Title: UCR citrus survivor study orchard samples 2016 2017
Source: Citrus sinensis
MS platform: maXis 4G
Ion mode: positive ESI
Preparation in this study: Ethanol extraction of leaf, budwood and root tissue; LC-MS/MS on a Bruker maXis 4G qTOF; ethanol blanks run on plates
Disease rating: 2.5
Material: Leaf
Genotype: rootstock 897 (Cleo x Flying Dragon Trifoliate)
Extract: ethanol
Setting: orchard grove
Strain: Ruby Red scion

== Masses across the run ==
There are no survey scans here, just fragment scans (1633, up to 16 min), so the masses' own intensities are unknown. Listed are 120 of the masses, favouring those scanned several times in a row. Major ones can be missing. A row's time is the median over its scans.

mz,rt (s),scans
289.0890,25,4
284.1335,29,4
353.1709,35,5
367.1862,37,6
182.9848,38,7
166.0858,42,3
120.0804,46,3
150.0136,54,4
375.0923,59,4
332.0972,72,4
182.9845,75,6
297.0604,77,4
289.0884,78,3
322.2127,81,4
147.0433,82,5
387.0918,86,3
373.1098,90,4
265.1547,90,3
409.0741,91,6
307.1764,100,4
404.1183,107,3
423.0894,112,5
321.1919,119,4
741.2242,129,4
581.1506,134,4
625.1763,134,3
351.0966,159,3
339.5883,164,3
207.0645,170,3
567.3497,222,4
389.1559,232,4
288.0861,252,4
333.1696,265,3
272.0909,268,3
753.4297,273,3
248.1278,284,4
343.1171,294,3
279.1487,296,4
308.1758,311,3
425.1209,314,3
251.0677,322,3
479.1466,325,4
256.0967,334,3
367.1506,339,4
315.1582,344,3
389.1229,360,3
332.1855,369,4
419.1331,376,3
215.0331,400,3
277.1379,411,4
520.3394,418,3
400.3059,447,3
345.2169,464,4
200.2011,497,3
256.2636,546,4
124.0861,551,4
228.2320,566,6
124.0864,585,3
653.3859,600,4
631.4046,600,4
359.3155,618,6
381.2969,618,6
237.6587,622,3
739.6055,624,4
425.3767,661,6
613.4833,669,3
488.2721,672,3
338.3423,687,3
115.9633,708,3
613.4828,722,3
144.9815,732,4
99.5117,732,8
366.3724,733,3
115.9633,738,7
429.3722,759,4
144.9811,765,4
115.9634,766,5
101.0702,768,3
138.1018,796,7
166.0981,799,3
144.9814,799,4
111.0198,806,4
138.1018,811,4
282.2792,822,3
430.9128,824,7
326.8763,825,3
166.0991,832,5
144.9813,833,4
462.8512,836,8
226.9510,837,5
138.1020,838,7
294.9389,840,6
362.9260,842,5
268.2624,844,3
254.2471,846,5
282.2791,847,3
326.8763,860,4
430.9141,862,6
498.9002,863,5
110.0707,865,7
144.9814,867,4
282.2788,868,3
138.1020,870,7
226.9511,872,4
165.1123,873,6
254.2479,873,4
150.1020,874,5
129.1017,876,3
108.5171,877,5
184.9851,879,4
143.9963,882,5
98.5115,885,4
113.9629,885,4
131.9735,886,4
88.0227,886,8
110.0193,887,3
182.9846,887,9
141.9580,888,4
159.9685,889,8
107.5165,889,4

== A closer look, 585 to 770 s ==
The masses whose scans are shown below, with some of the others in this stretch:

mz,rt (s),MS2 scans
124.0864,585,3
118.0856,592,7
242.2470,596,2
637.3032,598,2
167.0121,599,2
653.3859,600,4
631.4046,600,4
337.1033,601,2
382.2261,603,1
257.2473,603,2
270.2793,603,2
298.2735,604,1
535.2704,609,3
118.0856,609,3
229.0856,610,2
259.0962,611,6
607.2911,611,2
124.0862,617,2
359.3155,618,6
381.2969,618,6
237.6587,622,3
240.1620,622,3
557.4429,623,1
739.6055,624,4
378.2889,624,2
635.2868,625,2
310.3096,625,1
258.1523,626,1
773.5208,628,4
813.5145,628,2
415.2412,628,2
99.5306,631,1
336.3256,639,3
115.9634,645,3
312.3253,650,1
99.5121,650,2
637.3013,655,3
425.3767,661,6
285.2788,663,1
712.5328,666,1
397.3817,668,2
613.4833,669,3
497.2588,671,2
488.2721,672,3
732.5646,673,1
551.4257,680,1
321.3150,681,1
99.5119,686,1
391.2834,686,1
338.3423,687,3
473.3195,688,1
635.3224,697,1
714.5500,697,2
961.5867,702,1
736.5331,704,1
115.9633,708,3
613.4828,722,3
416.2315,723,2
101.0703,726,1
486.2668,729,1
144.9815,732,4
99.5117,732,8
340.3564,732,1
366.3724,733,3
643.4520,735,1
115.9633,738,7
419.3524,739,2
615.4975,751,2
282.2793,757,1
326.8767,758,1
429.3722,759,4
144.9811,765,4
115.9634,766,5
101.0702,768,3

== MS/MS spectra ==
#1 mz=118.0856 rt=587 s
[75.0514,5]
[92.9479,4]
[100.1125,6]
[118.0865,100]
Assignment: Composition C5H12NO2+; not identified further. A better scan would help confirm this.

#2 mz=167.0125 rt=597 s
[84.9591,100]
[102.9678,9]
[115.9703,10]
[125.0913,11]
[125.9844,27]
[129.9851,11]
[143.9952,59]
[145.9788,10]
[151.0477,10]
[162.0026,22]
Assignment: Reads as inorganic or metal-containing ion. (p = 0.80)

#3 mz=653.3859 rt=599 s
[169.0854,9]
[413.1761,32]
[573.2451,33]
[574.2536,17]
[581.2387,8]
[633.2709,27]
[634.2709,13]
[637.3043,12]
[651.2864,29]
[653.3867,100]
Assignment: Composition C33H58NaO11+; not identified further. A better scan would help confirm this.

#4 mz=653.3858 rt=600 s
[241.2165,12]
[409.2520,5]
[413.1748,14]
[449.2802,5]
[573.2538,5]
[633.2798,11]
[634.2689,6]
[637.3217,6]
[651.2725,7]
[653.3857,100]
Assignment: Composition C33H58NaO11+; not identified further. A better scan would help confirm this.

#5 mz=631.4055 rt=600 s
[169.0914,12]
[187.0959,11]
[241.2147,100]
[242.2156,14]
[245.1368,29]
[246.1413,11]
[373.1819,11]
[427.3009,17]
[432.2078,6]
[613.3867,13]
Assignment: Best ion formula, uncertain: C33H59O11+. Another ion of the same compound would help confirm this. (p = 0.68).
Annotated peaks:
- 245.1368 C12H21O5+
- 241.2147 C15H29O2+
- 187.0959 C9H15O4+

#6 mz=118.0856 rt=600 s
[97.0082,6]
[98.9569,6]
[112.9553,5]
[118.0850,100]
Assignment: Composition C5H12NO2+; not identified further. A better scan would help confirm this.

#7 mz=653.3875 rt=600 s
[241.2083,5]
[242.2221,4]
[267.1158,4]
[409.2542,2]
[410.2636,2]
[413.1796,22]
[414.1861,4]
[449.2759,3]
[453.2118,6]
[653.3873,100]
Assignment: C33H58NaO11+; most likely C33H58O11 as [M+Na]+. No structure assigned. A better scan would help confirm this. (p = 0.83).
Annotated peaks:
- 653.3873 C33H58NaO11+ precursor
- 414.1861 C20H30O9+•
- 413.1796 C20H29O9+
- 409.2542 C21H38NaO6+
- 267.1158 C21H15+

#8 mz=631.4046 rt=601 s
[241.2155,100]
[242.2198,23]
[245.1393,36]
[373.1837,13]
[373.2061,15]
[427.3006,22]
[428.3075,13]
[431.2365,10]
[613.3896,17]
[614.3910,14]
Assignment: Appears at about the same time as scan 7, and together they fit one molecule, C33H58O11, as [M+Na]+ there and [M+H]+ here. That would make the ion C33H59O11+.

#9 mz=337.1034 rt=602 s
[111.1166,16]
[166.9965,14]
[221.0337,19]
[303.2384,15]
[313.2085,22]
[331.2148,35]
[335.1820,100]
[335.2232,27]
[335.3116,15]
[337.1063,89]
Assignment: By mass alone: 111.1166 C8H15+. No formula scored well. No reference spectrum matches.

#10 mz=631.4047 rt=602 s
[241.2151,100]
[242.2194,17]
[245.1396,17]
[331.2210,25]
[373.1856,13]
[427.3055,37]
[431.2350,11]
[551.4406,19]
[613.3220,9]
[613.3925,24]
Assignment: Comes out with scan 7, and the two masses fit one molecule, C33H58O11, as [M+Na]+ there and [M+H]+ here. The ion is then C33H59O11+.
Annotated peaks:
- 613.3925 C33H57O10+ (H2O lost)
- 373.1856 C18H29O8+
- 241.2151 C15H29O2+

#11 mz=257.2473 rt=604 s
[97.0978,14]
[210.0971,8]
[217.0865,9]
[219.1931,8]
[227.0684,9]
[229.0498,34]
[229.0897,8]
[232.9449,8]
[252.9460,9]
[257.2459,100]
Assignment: Best ion formula, uncertain: C16H33O2+. A better scan would help confirm this.

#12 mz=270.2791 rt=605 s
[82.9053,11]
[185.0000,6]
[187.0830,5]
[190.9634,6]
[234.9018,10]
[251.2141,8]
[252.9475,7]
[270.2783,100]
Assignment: Best ion formula, uncertain: C17H36NO+. A better scan would help confirm this.

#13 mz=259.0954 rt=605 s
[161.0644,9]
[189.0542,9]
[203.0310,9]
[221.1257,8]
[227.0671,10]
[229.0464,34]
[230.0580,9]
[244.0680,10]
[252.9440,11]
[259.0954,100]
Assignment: Composition C15H15O4+; not identified further. A better scan would help confirm this.

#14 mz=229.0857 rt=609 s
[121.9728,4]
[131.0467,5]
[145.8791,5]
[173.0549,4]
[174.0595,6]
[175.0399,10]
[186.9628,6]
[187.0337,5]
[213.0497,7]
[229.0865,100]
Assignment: Composition C14H13O3+; not identified further. A better scan would help confirm this.

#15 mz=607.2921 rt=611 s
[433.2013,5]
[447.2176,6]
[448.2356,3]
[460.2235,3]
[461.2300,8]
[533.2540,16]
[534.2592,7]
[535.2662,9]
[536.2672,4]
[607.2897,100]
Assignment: C36H39N4O5+; most likely C36H38N4O5 as [M+H]+. No structure assigned. A better scan would help confirm this. (p = 0.74).
Annotated peaks:
- 607.2897 C36H39N4O5+ precursor
- 461.2300 C29H33O5+
- 448.2356 C30H30N3O+
- 433.2013 C28H25N4O+

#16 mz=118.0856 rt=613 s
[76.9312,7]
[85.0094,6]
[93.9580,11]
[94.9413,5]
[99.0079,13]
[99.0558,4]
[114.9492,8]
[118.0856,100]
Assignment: Best ion formula, uncertain: C5H12NO2+. A better scan would help confirm this.

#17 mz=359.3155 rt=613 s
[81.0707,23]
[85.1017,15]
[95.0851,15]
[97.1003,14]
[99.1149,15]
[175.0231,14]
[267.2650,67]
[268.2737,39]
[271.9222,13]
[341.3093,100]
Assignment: Composition C21H43O4+; not identified further.

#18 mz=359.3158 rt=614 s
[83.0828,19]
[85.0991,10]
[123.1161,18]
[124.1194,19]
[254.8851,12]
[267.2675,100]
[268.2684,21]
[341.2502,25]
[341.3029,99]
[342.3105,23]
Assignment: C21H43O4+; most likely C21H42O4 as [M+H]+. No structure assigned. (p = 0.83). Likely class: Glycerolipids.
Annotated peaks:
- 341.3029 C21H41O3+ (H2O lost)
- 267.2675 C18H35O+ (C3H8O3 lost)
- 123.1161 C9H15+

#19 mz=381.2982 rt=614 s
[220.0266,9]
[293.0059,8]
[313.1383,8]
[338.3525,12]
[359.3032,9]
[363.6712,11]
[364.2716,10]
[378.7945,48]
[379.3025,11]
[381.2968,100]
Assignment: Elutes with scan 18, and the two masses fit one molecule, C21H42O4, as [M+H]+ there and [M+Na]+ here. From this scan alone: Best ion formula, uncertain: C23H41O4+. A better scan would help confirm this.

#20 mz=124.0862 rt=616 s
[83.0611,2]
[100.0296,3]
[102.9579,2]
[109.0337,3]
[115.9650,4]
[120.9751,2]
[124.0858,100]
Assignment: Best ion formula, uncertain: C6H10N3+. A better scan would help confirm this.

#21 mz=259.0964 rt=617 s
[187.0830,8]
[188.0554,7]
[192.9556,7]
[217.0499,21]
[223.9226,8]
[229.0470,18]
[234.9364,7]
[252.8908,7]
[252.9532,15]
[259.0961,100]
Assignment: Best ion formula, uncertain: C15H15O4+.

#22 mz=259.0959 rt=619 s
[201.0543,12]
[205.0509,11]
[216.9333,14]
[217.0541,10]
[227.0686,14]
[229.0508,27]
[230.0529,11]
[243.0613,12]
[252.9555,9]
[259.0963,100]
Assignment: Best ion formula, uncertain: C15H15O4+.

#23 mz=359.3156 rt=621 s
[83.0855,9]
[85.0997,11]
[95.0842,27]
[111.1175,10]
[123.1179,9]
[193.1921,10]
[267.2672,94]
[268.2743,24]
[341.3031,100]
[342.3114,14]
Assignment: Composition C21H43O4+; not identified further. A better scan would help confirm this. (p = 0.97).
Annotated peaks:
- 341.3031 C21H41O3+ (H2O lost)
- 267.2672 C18H35O+ (C3H8O3 lost)
- 83.0855 C6H11+

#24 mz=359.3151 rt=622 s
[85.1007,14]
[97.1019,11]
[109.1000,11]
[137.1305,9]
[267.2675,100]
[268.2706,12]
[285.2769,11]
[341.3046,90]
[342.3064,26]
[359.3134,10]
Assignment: Likely the lipid MG 18:0 (C21H42O4, [M+H]+). (p = 0.76).
Annotated peaks:
- 359.3134 C21H43O4+ precursor
- 341.3046 C21H41O3+ (H2O lost)
- 285.2769 C18H37O2+ (C3H6O2 lost)
- 267.2675 C18H35O+ (C3H8O3 lost)
- 109.1000 C8H13+
- 85.1007 C6H13+

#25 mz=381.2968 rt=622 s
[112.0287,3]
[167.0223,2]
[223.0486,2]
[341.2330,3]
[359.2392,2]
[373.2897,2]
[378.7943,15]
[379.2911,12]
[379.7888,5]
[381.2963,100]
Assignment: Appears at about the same time as scan 24, and the two masses fit one molecule, C21H42O4, as [M+H]+ there and [M+Na]+ here. So this ion is probably C21H42NaO4+.

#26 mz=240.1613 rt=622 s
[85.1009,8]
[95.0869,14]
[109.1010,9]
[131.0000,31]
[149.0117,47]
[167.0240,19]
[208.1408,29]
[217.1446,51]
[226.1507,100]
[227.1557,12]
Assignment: No formula scored well. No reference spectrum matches.

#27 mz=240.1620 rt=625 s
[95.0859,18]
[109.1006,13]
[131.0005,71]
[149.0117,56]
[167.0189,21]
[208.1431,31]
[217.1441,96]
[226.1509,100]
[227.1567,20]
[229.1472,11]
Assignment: No formula scored well. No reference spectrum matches.

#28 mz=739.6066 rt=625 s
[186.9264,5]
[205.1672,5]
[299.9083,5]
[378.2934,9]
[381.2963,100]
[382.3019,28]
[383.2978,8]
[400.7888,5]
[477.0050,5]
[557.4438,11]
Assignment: Composition C42H84NaO8+; not identified further. A better scan would help confirm this. (p = 0.94).
Annotated peaks:
- 381.2963 C21H42NaO4+

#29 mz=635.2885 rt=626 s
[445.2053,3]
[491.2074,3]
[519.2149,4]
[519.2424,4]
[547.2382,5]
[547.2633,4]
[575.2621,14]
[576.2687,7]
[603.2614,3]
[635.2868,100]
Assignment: Losses from the precursor: CH4O to 603.2614. No formula scored well. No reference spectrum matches.

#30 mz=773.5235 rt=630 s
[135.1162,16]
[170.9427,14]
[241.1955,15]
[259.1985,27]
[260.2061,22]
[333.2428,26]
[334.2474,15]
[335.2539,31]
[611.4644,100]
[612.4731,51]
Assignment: By mass alone: 135.1162 C10H15+. No formula scored well. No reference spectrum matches.

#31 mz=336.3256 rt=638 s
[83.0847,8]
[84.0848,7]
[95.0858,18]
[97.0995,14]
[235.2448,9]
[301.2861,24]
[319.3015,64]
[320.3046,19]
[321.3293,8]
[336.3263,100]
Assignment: Best ion formula, uncertain: C22H42NO+.

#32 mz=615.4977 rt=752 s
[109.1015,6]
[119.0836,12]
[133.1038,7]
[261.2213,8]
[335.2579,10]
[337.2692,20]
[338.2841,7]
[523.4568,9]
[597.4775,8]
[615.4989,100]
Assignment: Best ion formula, uncertain: C39H67O5+.

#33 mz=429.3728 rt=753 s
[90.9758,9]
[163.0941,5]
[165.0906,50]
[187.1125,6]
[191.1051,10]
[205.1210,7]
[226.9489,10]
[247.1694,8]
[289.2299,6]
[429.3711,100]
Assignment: Best ion formula, uncertain: C29H49O2+. (p = 0.66).
Annotated peaks:
- 429.3711 C29H49O2+ precursor
- 205.1210 C13H17O2+
- 191.1051 C12H15O2+
- 165.0906 C10H13O2+

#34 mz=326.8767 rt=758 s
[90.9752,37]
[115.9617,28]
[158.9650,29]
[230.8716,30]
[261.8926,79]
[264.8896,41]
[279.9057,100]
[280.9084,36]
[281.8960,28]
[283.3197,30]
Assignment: Reads as inorganic or metal-containing ion. (p = 0.65)

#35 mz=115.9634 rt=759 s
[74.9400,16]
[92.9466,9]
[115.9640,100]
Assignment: Reads as inorganic or metal-containing ion. A better scan would help confirm this. (p = 0.75)

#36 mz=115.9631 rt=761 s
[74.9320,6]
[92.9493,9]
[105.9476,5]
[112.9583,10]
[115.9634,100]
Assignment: Reads as inorganic or metal-containing ion. (p = 0.65)

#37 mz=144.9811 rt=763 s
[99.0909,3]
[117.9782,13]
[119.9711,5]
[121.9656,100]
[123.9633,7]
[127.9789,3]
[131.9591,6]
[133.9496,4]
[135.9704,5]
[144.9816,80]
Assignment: Reads as inorganic or metal-containing ion. (p = 0.80)

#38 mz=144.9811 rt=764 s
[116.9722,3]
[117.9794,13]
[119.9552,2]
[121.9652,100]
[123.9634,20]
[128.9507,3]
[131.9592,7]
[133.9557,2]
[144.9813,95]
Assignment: Reads as inorganic or metal-containing ion. (p = 0.80)

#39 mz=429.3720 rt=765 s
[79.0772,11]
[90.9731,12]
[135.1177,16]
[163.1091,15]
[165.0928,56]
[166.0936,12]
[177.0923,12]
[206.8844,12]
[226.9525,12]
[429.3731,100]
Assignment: Composition C29H49O2+; not identified further. A better scan would help confirm this. Much of the strong signal is not assigned to this ion.

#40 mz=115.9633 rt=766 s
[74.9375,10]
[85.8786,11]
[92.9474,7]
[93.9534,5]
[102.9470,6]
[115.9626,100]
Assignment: Reads as inorganic or metal-containing ion. (p = 0.65)

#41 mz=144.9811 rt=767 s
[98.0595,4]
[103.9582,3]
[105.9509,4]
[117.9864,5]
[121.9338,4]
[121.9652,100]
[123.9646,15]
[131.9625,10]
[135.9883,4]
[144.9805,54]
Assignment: Reads as inorganic or metal-containing ion. (p = 0.80)

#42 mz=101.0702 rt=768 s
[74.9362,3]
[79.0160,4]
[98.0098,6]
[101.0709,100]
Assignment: Best ion formula, uncertain: C4H9N2O+.

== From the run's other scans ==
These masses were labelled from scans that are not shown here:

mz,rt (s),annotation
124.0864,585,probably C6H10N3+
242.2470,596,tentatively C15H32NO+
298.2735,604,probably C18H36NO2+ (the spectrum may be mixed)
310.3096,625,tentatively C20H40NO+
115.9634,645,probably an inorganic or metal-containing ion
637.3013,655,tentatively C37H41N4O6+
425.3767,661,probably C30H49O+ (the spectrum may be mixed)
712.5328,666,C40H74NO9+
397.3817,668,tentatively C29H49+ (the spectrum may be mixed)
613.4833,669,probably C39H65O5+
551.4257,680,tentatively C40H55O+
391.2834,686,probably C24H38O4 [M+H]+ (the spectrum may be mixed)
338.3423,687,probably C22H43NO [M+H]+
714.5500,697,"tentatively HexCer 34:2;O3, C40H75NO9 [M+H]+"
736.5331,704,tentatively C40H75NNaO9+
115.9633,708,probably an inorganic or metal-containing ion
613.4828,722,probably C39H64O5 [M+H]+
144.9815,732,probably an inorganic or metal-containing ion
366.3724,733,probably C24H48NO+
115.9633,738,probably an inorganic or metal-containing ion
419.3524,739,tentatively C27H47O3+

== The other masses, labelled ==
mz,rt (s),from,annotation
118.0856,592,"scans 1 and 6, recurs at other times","probably C5H12NO2+ (perhaps background, or a peak's tail)"
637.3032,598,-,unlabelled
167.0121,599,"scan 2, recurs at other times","probably an inorganic or metal-containing ion (perhaps background, or a peak's tail)"
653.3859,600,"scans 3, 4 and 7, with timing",probably [M+Na]+ of the molecule that gives 631.4046 (C33H58O11)
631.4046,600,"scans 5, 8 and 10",probably C33H58O11 [M+H]+
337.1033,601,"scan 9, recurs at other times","unlabelled (perhaps background, or a peak's tail)"
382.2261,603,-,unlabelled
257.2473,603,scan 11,tentatively C16H33O2+
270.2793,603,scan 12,tentatively C17H36NO+
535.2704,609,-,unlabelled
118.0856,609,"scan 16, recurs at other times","tentatively C5H12NO2+ (perhaps background, or a peak's tail)"
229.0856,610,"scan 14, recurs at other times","probably C14H13O3+ (perhaps background, or a peak's tail)"
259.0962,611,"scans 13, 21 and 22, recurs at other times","probably C15H15O4+ (perhaps background, or a peak's tail)"
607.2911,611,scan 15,probably C36H38N4O5 [M+H]+
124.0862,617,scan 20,tentatively C6H10N3+
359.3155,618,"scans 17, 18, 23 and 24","likely MG 18:0, C21H42O4 [M+H]+"
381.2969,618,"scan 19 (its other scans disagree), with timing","tentatively C23H41O4+, though it may just be [M+Na]+ of the molecule that gives 359.3155 (likely MG 18:0)"
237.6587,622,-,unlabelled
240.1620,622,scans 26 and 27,unlabelled
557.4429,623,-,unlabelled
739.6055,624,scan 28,probably C42H84NaO8+
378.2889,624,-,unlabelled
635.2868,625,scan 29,unlabelled
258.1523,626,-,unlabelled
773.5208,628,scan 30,unlabelled
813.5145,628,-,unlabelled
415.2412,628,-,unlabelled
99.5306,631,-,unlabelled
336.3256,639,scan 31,tentatively C22H42NO+
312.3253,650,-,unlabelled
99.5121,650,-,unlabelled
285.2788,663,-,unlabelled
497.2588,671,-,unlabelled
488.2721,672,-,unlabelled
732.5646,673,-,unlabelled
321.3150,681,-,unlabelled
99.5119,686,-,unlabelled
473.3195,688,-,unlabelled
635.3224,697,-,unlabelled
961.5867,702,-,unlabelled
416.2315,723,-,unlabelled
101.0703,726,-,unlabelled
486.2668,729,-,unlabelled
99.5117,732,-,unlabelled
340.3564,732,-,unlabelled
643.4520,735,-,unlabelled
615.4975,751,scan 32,tentatively C39H67O5+
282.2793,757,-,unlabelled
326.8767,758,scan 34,probably an inorganic or metal-containing ion
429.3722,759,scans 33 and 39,tentatively C29H49O2+
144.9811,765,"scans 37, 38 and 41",probably an inorganic or metal-containing ion
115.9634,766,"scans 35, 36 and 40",probably an inorganic or metal-containing ion
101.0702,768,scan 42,tentatively C4H9N2O+

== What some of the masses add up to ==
- At 600 s, 2 masses probably come from one molecule, C33H58O11: 631.4046 [M+H]+ and 653.3859 [M+Na]+.